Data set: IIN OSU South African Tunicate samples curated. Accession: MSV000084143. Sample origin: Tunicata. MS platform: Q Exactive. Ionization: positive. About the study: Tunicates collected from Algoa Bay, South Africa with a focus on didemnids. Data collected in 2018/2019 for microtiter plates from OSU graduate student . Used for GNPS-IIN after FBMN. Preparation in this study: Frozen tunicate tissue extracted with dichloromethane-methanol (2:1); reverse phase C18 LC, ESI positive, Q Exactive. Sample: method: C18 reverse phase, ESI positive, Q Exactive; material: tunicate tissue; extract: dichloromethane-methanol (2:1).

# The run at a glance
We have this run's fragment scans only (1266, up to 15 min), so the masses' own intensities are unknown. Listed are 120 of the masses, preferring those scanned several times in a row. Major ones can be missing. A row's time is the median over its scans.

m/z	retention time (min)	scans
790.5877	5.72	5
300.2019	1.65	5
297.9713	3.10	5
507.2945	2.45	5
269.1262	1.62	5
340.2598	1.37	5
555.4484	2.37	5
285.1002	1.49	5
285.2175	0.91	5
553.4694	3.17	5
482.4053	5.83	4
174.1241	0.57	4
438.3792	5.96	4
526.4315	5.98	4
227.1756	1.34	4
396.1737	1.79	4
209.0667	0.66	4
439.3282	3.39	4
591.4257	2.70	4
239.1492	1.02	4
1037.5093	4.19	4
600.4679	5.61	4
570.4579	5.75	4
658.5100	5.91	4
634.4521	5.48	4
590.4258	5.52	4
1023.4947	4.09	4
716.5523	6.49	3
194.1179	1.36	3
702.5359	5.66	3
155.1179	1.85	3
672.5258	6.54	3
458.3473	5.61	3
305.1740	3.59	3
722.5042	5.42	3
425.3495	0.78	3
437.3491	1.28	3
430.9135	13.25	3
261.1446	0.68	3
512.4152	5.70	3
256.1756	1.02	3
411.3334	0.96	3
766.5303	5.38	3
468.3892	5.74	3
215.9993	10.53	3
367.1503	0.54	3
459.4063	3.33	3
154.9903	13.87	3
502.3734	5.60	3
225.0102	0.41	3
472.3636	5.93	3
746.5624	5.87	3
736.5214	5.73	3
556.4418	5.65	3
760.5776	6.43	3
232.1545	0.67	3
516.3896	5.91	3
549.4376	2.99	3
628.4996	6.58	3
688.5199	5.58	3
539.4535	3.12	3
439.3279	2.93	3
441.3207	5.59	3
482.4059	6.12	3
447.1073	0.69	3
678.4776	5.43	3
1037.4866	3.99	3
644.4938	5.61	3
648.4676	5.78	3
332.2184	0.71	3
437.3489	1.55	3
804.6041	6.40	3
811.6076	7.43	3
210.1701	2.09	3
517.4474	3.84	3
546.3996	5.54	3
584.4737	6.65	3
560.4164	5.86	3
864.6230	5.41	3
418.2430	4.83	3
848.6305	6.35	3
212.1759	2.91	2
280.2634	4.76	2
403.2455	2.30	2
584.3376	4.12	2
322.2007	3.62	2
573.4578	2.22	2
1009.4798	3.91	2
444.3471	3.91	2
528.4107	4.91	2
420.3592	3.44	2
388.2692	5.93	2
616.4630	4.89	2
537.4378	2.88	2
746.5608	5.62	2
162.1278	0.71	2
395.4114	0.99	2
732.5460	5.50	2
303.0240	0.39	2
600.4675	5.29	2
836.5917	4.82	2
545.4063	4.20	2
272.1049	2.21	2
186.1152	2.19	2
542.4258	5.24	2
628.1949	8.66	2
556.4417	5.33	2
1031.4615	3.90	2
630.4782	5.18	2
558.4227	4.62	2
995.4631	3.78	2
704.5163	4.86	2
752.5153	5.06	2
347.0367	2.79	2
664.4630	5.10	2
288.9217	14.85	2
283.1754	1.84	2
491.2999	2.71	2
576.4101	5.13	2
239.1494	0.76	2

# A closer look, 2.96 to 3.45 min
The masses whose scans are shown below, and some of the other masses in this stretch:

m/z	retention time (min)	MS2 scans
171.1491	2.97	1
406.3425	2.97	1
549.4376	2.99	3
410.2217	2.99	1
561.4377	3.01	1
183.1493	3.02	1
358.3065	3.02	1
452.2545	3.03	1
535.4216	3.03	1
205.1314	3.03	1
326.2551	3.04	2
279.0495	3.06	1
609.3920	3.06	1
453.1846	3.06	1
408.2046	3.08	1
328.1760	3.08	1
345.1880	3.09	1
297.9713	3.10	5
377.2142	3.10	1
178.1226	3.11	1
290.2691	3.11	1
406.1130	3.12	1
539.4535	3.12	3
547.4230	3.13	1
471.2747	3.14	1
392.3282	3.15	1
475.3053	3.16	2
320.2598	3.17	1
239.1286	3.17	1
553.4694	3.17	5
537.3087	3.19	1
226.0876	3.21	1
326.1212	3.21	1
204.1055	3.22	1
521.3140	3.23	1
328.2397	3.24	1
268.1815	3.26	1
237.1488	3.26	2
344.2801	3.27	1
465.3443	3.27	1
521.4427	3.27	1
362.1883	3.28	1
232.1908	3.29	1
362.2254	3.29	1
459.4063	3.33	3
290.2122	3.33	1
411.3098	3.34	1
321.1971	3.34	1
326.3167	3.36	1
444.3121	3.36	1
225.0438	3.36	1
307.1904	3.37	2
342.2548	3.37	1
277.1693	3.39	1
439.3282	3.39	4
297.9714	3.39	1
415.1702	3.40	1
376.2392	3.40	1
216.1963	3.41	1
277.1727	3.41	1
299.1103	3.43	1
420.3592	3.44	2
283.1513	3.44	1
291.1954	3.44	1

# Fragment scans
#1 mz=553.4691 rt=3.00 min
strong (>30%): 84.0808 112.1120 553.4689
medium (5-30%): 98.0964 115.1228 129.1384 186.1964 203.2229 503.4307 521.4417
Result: Neutral losses: CH4O to 521.4417. Assigned product ions: 129.1384 C7H17N2+, 112.1120 C7H14N+, 98.0964 C6H12N+, 84.0808 C5H10N+. Ion C31H61N4O4+, likely [M+H]+ of C31H60N4O4; structure open. (p = 0.85)

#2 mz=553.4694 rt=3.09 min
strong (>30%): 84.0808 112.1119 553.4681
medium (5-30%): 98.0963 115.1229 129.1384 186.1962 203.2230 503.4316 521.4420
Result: Peaks explained: 112.1119 C7H14N+, 98.0963 C6H12N+, 84.0808 C5H10N+. Ion C31H61N4O4+, likely [M+H]+ of C31H60N4O4; structure open. (p = 0.85)

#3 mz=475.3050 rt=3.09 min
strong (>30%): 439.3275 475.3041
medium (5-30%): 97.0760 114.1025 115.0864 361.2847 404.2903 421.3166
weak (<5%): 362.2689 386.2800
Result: Neutral losses: HCl to 439.3275. Assigned ions: 439.3275 C26H44N2NaO2+, 115.0864 C5H11N2O+, 97.0760 C5H9N2+. Tentative composition C26H45ClN2NaO2+. (p = 0.51)

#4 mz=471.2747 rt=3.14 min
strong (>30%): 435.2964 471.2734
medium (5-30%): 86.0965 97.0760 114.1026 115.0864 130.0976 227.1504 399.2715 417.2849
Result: Neutral losses: HCl to 435.2964. Fragments with one fitting formula: 115.0864 C5H11N2O+, 97.0760 C5H9N2+, 86.0965 C5H12N+. No confident formula. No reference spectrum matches.

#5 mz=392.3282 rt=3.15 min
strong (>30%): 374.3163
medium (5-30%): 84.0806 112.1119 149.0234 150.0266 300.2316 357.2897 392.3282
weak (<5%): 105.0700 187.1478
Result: Neutral losses: H2O to 374.3163, H2O + NH3 to 357.2897. Assigned ions: 374.3163 C23H40N3O+, 357.2897 C23H37N2O+, 300.2316 C20H30NO+. Tentative composition C23H42N3O2+. (p = 0.59)

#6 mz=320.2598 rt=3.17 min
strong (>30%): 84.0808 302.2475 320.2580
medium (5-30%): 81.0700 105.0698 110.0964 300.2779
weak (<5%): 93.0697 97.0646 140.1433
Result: Assigned product ions: 302.2475 C20H32NO+, 110.0964 C7H12N+, 105.0698 C8H9+, 84.0808 C5H10N+. Tentative composition C20H34NO2+. (p = 0.81)

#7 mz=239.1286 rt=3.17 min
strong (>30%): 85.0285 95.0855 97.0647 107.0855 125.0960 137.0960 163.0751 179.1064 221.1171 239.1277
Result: Fragments: 179.1064 C11H15O2+, 137.0960 C9H13O+, 125.0960 C8H13O+, 85.0285 C4H5O2+. Ion C13H19O4+, likely [M+H]+ of C13H18O4; structure open. (p = 0.96)

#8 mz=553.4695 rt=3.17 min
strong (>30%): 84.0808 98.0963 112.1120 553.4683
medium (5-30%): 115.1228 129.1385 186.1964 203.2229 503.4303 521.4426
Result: Assigned product ions: 203.2229 C10H27N4+, 112.1120 C7H14N+, 98.0963 C6H12N+, 84.0808 C5H10N+. Ion C31H61N4O4+, likely [M+H]+ of C31H60N4O4; structure open. (p = 0.85)

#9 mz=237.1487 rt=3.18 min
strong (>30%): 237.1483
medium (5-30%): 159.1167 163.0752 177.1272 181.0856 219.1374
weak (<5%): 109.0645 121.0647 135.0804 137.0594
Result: Assigned ions: 181.0856 C10H13O3+, 177.1272 C12H17O+, 163.0752 C10H11O2+, 159.1167 C12H15+. Ion C14H21O3+, likely [M+H]+ of C14H20O3; structure open. (p = 0.90)

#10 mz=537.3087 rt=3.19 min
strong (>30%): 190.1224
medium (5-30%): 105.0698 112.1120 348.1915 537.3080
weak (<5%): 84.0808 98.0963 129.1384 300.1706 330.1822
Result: Assigned ions: 348.1915 C18H26N3O4+, 300.1706 C17H22N3O2+, 190.1224 C12H16NO+, 112.1120 C7H14N+, 105.0698 C8H9+, 84.0808 C5H10N+. Tentative composition C30H41N4O5+. (p = 0.78)

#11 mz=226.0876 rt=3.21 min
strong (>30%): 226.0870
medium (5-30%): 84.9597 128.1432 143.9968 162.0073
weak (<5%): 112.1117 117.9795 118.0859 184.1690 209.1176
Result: Ion formula C9H17NNaO2S+; adduct and structure open. Another ion of the same compound would help confirm this.

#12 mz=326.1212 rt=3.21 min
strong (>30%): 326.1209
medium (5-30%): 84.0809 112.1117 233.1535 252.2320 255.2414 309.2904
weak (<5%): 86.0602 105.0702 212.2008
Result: Fragments with one fitting formula: 112.1117 C7H14N+, 105.0702 C8H9+, 86.0602 C4H8NO+, 84.0809 C5H10N+. No confident formula. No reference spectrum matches.

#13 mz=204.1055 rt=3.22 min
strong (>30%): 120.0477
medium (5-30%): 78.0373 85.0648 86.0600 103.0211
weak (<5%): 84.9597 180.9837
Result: Fragments: 120.0477 C4H10NOS+, 103.0211 C4H7OS+. Ion C9H18NO2S+, likely [M+H]+ of C9H17NO2S; structure open. (p = 0.94).
Ranked candidates for C9H17NO2S [M+H]+: 0.07 CC(=O)CC(C)SCCNC(C)=O (in silico); 0.05 S-(2-acetamidoethyl) pentanethioate, CCCCC(=O)SCCNC(C)=O (in silico); 0.88 not listed

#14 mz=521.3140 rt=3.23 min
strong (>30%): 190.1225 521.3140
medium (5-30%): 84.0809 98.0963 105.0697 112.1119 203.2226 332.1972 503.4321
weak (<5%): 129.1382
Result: Fragments with one fitting formula: 112.1119 C7H14N+, 105.0697 C8H9+, 98.0963 C6H12N+, 84.0809 C5H10N+. No confident formula. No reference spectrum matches.

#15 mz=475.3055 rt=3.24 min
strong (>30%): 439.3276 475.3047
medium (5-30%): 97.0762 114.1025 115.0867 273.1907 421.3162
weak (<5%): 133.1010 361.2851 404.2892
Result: Neutral losses: HCl to 439.3276. Assigned ions: 439.3276 C26H44N2NaO2+, 133.1010 C10H13+, 115.0867 C5H11N2O+, 97.0762 C5H9N2+. Tentative composition C26H45ClN2NaO2+. (p = 0.51)

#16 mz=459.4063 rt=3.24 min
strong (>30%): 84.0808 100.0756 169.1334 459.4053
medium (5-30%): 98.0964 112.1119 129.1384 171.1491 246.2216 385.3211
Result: Fragments: 169.1334 C9H17N2O+, 100.0756 C5H10NO+, 98.0964 C6H12N+, 84.0808 C5H10N+. Ion C28H51N4O+, likely [M+H]+ of C28H50N4O; structure open. (p = 0.87).
Ranked candidates for C28H50N4O [M+H]+: 0.10 CCC=CCC=CCC=CCC=CCCC1CC(=O)NCCCNCCCCNCCCN1 (in silico); 0.04 O=C1CC(CCCCCCCCCc2ccccc2)NCCCNCCCCNCCCN1 (in silico); 0.86 not listed

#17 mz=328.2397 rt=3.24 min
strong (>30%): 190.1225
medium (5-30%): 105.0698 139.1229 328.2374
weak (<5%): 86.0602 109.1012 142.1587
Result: Fragments with one fitting formula: 139.1229 C8H15N2+, 105.0698 C8H9+. Formula candidates: C20H30N3O+ 0.25. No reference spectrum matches.

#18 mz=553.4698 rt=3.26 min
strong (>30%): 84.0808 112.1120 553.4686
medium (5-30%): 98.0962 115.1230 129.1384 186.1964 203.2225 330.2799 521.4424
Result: Neutral losses: CH4O to 521.4424. Peaks explained: 521.4424 C30H57N4O3+, 203.2225 C10H27N4+, 186.1964 C10H24N3+, 112.1120 C7H14N+, 98.0962 C6H12N+, 84.0808 C5H10N+. Ion C31H61N4O4+, likely [M+H]+ of C31H60N4O4; structure open. (p = 0.85)

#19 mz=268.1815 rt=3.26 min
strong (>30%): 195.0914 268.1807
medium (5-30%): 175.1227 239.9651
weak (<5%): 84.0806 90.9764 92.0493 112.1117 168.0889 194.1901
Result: Assigned ions: 195.0914 C13H11N2+, 175.1227 C11H15N2+, 112.1117 C7H14N+, 92.0493 C6H6N+, 84.0806 C5H10N+. Tentatively 1,1-diethyl-2,3-diphenylguanidine, CCN(CC)C(=Nc1ccccc1)Nc1ccccc1 (C17H21N3, [M+H]+). (p = 0.66).
Ranked candidates for C17H21N3 [M+H]+: 0.66 1,1-diethyl-2,3-diphenylguanidine, CCN(CC)C(=Nc1ccccc1)Nc1ccccc1; 0.34 not listed

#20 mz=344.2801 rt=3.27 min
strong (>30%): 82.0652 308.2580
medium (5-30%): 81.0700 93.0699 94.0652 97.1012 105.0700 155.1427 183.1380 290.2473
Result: Fragments: 308.2580 C19H34NO2+, 290.2473 C19H32NO+, 183.1380 C11H19O2+, 82.0652 C5H8N+. Ion formula C19H38NO4+; adduct and structure open. (p = 1.00)

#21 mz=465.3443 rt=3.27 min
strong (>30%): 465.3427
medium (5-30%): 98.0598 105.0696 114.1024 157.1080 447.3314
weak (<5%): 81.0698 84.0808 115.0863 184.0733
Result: Fragments: 447.3314 C25H43N4O3+, 157.1080 C6H13N4O+, 114.1024 C5H12N3+. Tentative composition C25H45N4O4+. (p = 0.65)

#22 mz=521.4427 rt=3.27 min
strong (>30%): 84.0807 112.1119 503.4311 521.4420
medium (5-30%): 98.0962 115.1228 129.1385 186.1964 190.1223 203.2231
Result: Ion formula C30H57N4O3+; adduct and structure open. Another ion of the same compound would help confirm this. (p = 0.93)

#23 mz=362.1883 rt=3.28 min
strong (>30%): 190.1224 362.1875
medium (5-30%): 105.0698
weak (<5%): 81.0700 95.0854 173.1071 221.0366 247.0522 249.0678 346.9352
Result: Fragments with one fitting formula: 105.0698 C8H9+. Formula candidates: C20H29NO3P+ 0.15; C21H29ClNO2+ 0.11. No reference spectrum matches.

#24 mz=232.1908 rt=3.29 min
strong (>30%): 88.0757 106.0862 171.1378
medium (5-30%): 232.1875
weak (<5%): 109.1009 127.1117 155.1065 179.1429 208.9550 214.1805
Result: Peaks explained: 214.1805 C12H24NO2+, 171.1378 C10H19O2+, 106.0862 C4H12NO2+, 88.0757 C4H10NO+. Ion formula C12H26NO3+; adduct and structure open. (p = 1.00) Likely class: Fatty Acyls.

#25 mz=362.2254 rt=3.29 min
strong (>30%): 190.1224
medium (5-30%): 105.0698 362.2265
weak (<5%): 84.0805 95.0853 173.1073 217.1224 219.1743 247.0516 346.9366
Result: Fragments with one fitting formula: 105.0698 C8H9+. Formula candidates: C21H33NO2P+ 0.19; C20H32N3OS+ 0.08. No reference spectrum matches.

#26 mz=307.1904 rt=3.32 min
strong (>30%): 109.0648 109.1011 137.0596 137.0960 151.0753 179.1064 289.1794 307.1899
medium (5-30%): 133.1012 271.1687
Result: Ion formula C18H27O4+; adduct and structure open. (p = 0.99)

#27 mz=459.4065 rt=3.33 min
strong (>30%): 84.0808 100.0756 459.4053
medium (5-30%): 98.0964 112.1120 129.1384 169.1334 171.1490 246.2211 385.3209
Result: Ion C28H51N4O+, likely [M+H]+ of C28H50N4O; structure open. (p = 0.87).
Ranked candidates for C28H50N4O [M+H]+: 0.10 CCC=CCC=CCC=CCC=CCCC1CC(=O)NCCCNCCCCNCCCN1 (in silico); 0.04 O=C1CC(CCCCCCCCCc2ccccc2)NCCCNCCCCNCCCN1 (in silico); 0.86 not listed

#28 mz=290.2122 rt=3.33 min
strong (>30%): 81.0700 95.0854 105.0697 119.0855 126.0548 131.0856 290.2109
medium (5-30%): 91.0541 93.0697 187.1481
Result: Fragments: 131.0856 C10H11+, 126.0548 C6H8NO2+, 119.0855 C9H11+, 105.0697 C8H9+, 95.0854 C7H11+, 81.0700 C6H9+. Ion formula C18H28NO2+; adduct and structure open. (p = 0.96)

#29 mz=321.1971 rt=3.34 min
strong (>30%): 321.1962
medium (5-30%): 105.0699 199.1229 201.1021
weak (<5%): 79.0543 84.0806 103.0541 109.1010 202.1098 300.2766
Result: Assigned product ions: 201.1021 C12H13N2O+, 199.1229 C13H15N2+, 109.1010 C8H13+, 105.0699 C8H9+. Tentative composition C21H25N2O+. (p = 0.81)

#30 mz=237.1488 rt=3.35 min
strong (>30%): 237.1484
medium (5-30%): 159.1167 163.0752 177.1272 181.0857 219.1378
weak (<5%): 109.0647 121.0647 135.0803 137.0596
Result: Peaks explained: 219.1378 C14H19O2+, 181.0857 C10H13O3+, 177.1272 C12H17O+, 159.1167 C12H15+. Ion formula C14H21O3+; adduct and structure open. (p = 1.00)

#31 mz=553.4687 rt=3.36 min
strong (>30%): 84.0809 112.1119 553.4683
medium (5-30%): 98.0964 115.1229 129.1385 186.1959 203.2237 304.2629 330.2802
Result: Fragment formulas: 112.1119 C7H14N+, 84.0809 C5H10N+. Ion C31H61N4O4+, likely [M+H]+ of C31H60N4O4; structure open. (p = 0.84)

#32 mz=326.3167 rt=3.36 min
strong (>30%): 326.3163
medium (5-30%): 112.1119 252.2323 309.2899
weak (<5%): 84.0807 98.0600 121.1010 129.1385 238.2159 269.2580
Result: Fragment formulas: 309.2899 C19H37N2O+, 252.2323 C16H30NO+. Ion C19H40N3O+, likely [M+H]+ of C19H39N3O; structure open. (p = 1.00) Likely class: Carboximidic acids and derivatives.

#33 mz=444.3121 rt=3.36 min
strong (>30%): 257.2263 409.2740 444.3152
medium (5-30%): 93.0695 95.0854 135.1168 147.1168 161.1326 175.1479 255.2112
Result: Neutral losses: H2O + NH3 to 409.2740. Formula candidates: C27H42NO4+ 0.54. Under C27H42NO4+: fragment formulas: 409.2740 C27H37O3+, 257.2263 C19H29+, 161.1326 C12H17+, 93.0695 C7H9+. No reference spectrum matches.

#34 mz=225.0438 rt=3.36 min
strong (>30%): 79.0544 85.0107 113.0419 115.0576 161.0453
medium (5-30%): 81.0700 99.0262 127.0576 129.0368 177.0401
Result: Neutral losses: CH4S to 177.0401. Fragments with one fitting formula: 81.0700 C6H9+, 79.0544 C6H7+. Formula candidates: C8H9N4O2S+ 0.37; C7H13O6S+ 0.17. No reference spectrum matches.

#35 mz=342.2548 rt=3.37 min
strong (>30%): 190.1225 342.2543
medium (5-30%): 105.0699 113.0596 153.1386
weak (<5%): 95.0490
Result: Fragments with one fitting formula: 153.1386 C9H17N2+, 105.0699 C8H9+. Formula candidates: C21H32N3O+ 0.21. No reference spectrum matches.

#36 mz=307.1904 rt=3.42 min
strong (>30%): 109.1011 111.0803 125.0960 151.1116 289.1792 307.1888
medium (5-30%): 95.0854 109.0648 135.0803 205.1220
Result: Fragments: 151.1116 C10H15O+, 111.0803 C7H11O+, 109.1011 C8H13+. Ion formula C18H27O4+; adduct and structure open. (p = 0.99)

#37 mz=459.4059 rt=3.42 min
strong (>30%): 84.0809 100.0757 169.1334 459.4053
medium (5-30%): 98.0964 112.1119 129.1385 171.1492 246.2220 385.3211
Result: Peaks explained: 171.1492 C9H19N2O+, 169.1334 C9H17N2O+, 112.1119 C7H14N+, 100.0757 C5H10NO+, 98.0964 C6H12N+, 84.0809 C5H10N+. Ion C28H51N4O+, likely [M+H]+ of C28H50N4O; structure open. (p = 0.87).
Ranked candidates for C28H50N4O [M+H]+: 0.10 CCC=CCC=CCC=CCC=CCCC1CC(=O)NCCCNCCCCNCCCN1 (in silico); 0.04 O=C1CC(CCCCCCCCCc2ccccc2)NCCCNCCCCNCCCN1 (in silico); 0.86 not listed

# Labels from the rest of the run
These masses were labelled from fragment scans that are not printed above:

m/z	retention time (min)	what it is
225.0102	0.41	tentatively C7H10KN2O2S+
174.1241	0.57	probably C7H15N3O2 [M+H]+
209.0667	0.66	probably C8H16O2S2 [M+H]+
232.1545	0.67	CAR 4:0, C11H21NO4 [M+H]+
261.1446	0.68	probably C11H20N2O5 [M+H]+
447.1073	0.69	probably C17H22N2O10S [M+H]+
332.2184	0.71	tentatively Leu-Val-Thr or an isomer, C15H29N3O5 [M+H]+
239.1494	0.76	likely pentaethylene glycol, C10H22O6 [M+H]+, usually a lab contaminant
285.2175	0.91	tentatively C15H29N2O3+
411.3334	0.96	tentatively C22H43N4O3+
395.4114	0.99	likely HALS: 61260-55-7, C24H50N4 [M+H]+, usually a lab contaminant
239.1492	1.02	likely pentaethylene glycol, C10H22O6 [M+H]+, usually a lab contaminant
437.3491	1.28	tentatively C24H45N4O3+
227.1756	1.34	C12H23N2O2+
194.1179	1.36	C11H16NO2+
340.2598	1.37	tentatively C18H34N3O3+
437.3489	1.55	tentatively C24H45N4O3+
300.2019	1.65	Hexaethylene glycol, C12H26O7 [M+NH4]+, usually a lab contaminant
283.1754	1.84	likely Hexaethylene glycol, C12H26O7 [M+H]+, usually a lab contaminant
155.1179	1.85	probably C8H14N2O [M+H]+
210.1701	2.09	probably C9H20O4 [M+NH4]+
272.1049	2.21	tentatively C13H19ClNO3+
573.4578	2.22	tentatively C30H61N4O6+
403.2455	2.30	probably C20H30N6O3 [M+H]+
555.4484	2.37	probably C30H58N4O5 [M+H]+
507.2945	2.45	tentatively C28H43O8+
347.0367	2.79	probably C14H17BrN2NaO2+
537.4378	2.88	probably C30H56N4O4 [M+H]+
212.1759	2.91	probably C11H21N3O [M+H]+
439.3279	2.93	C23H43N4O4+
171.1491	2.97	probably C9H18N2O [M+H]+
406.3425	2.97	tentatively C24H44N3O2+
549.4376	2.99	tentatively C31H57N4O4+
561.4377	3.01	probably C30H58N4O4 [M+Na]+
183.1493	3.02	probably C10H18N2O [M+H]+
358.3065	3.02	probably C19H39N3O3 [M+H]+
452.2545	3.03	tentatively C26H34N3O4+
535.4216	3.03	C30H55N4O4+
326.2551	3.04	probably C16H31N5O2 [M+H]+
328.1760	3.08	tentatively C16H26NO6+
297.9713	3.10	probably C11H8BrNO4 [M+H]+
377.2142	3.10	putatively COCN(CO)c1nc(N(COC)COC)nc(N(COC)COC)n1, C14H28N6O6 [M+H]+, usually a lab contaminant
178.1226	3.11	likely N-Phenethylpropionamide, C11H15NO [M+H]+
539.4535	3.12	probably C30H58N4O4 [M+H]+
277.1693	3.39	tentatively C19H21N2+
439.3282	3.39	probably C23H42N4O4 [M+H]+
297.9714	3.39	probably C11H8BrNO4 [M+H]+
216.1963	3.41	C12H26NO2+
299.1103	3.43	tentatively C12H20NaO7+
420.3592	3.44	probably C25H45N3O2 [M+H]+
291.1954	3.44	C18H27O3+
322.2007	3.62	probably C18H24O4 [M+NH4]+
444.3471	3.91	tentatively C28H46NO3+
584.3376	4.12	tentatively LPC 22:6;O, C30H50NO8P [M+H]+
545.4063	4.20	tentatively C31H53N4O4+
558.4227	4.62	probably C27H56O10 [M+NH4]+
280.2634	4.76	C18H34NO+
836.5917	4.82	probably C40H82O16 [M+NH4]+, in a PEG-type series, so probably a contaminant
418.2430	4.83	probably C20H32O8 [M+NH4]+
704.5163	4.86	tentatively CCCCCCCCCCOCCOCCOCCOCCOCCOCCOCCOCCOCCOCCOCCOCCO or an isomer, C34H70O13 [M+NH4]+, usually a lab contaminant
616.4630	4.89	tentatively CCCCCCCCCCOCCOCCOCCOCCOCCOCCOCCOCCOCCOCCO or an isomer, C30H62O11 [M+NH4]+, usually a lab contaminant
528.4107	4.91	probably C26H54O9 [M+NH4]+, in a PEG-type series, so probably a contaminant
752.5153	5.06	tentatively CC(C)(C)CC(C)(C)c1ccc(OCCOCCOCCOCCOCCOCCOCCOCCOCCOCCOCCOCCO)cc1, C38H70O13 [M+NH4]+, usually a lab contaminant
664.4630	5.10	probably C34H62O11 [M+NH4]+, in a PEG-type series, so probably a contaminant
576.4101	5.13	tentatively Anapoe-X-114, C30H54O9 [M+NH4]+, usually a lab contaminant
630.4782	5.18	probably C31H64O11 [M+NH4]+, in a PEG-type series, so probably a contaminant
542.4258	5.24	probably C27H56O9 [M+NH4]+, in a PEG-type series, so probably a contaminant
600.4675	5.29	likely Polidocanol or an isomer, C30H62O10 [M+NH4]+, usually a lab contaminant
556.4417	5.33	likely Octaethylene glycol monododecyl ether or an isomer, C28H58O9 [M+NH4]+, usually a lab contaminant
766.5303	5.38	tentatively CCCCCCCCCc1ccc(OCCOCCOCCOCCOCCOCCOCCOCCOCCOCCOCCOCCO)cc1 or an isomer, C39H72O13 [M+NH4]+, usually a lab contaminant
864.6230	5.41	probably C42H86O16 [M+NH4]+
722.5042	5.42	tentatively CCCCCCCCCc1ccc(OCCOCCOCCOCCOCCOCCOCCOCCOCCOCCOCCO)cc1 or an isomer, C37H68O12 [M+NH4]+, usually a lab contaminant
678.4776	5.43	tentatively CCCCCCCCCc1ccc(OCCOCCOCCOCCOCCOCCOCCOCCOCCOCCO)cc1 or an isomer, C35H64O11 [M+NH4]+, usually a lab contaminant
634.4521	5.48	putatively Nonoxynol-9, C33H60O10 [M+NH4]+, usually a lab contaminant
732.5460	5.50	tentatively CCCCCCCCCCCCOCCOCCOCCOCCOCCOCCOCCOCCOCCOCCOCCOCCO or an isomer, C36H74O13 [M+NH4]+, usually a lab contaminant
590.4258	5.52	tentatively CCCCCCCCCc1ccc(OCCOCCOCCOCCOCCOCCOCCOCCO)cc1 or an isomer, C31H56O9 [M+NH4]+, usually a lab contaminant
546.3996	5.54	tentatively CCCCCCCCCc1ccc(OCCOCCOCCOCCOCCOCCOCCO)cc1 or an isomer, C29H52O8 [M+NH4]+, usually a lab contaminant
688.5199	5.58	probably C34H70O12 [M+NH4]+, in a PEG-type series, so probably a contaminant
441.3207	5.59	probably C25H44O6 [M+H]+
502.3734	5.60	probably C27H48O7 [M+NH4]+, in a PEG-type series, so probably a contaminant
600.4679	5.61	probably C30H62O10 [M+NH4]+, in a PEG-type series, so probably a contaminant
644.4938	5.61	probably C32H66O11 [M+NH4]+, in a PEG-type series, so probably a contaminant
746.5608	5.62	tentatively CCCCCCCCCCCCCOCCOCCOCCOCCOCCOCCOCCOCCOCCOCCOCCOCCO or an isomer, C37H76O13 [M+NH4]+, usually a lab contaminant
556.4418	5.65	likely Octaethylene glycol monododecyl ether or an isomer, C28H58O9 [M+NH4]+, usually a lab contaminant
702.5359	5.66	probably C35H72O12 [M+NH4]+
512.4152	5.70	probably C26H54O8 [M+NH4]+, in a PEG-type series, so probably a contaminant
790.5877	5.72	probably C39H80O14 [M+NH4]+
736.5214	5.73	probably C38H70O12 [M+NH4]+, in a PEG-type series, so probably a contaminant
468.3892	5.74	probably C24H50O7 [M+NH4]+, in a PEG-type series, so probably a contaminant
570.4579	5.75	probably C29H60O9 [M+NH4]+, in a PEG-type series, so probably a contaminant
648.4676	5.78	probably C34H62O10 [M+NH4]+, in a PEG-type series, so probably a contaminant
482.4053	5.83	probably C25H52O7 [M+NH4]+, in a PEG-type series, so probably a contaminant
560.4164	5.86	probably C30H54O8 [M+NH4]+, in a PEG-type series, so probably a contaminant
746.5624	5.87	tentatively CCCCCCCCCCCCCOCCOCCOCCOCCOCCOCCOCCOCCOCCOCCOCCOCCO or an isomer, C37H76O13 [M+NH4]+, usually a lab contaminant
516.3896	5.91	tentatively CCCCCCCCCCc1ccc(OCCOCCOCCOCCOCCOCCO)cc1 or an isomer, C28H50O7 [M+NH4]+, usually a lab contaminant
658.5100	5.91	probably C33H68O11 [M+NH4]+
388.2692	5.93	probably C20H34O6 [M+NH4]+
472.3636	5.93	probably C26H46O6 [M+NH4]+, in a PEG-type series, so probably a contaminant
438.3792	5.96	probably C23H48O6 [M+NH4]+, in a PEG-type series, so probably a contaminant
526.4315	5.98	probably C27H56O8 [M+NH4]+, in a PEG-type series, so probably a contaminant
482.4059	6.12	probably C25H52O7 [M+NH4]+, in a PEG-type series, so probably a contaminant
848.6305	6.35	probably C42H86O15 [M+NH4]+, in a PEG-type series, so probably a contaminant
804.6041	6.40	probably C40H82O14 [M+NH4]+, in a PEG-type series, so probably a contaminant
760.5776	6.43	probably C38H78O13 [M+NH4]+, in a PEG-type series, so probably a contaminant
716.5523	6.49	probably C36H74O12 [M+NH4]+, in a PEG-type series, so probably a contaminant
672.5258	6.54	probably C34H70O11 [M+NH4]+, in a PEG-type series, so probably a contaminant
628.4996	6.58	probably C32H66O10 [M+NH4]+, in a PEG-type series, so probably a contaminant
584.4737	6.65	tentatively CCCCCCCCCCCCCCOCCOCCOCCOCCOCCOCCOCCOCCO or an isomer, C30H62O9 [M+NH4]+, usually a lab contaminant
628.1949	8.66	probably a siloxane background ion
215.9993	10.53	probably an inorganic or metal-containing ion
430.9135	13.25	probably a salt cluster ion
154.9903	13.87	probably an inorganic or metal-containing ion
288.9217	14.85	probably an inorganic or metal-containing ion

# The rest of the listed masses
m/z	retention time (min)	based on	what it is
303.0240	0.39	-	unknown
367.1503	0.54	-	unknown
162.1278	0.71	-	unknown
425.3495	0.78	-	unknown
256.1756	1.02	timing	probably [M+NH4]+ of the molecule that gives 239.1492 (likely pentaethylene glycol), usually a lab contaminant
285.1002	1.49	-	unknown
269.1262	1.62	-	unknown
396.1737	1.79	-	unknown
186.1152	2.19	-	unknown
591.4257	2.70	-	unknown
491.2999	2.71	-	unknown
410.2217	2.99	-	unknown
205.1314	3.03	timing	probably [M+Na]+ of the molecule that gives 183.1493 (C10H18N2O)
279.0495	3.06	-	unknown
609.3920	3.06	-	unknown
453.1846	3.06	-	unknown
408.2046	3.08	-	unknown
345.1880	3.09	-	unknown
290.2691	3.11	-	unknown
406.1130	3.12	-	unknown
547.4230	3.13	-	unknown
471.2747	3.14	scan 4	unknown
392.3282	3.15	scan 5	tentatively C23H42N3O2+
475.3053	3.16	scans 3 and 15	tentatively C26H45ClN2NaO2+
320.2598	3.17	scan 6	tentatively C20H34NO2+
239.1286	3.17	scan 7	probably C13H18O4 [M+H]+
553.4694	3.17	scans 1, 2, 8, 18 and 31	probably C31H60N4O4 [M+H]+
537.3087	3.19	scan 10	tentatively C30H41N4O5+
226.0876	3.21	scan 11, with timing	probably [M+Na]+ of the molecule that gives 204.1055 (C9H17NO2S)
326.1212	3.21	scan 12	unknown
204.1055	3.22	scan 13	probably C9H17NO2S [M+H]+
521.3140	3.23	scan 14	unknown
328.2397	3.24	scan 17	unknown
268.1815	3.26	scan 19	tentatively 1,1-diethyl-2,3-diphenylguanidine, C17H21N3 [M+H]+
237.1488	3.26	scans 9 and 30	probably C14H20O3 [M+H]+
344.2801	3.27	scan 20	C19H38NO4+
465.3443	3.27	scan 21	tentatively C25H45N4O4+
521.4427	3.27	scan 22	probably C30H57N4O3+
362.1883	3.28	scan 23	unknown
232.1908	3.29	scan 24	C12H26NO3+
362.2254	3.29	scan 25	unknown
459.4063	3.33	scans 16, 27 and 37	probably C28H50N4O [M+H]+
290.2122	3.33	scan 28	C18H28NO2+
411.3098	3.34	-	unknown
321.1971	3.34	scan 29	tentatively C21H25N2O+
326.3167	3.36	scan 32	probably C19H39N3O [M+H]+
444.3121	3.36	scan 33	unknown
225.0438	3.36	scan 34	unknown
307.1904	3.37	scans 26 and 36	C18H27O4+
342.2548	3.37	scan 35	unknown
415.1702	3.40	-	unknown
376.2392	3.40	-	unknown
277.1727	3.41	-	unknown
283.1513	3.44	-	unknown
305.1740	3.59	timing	probably [M+H]+ of the molecule that gives 322.2007 (C18H24O4)
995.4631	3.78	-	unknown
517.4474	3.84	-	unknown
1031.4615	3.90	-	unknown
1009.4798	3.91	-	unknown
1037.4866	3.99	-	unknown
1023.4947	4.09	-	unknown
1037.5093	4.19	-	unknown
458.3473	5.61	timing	probably [M+NH4]+ of the molecule that gives 441.3207 (C25H44O6)
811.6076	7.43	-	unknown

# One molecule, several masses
- At 1.02 min, 2 masses probably come from one molecule, likely pentaethylene glycol (C10H22O6), usually a lab contaminant: 239.1492 [M+H]+ and 256.1756 [M+NH4]+.
- At 3.02 min, 2 masses probably come from one molecule, C10H18N2O: 183.1493 [M+H]+ and 205.1314 [M+Na]+.
- At 3.22 min, 2 masses probably come from one molecule, C9H17NO2S: 204.1055 [M+H]+ and 226.0876 [M+Na]+.
- At 3.62 min, 2 masses probably come from one molecule, C18H24O4: 322.2007 [M+NH4]+ and 305.1740 [M+H]+.
- At 5.59 min, 2 masses probably come from one molecule, C25H44O6: 441.3207 [M+H]+ and 458.3473 [M+NH4]+.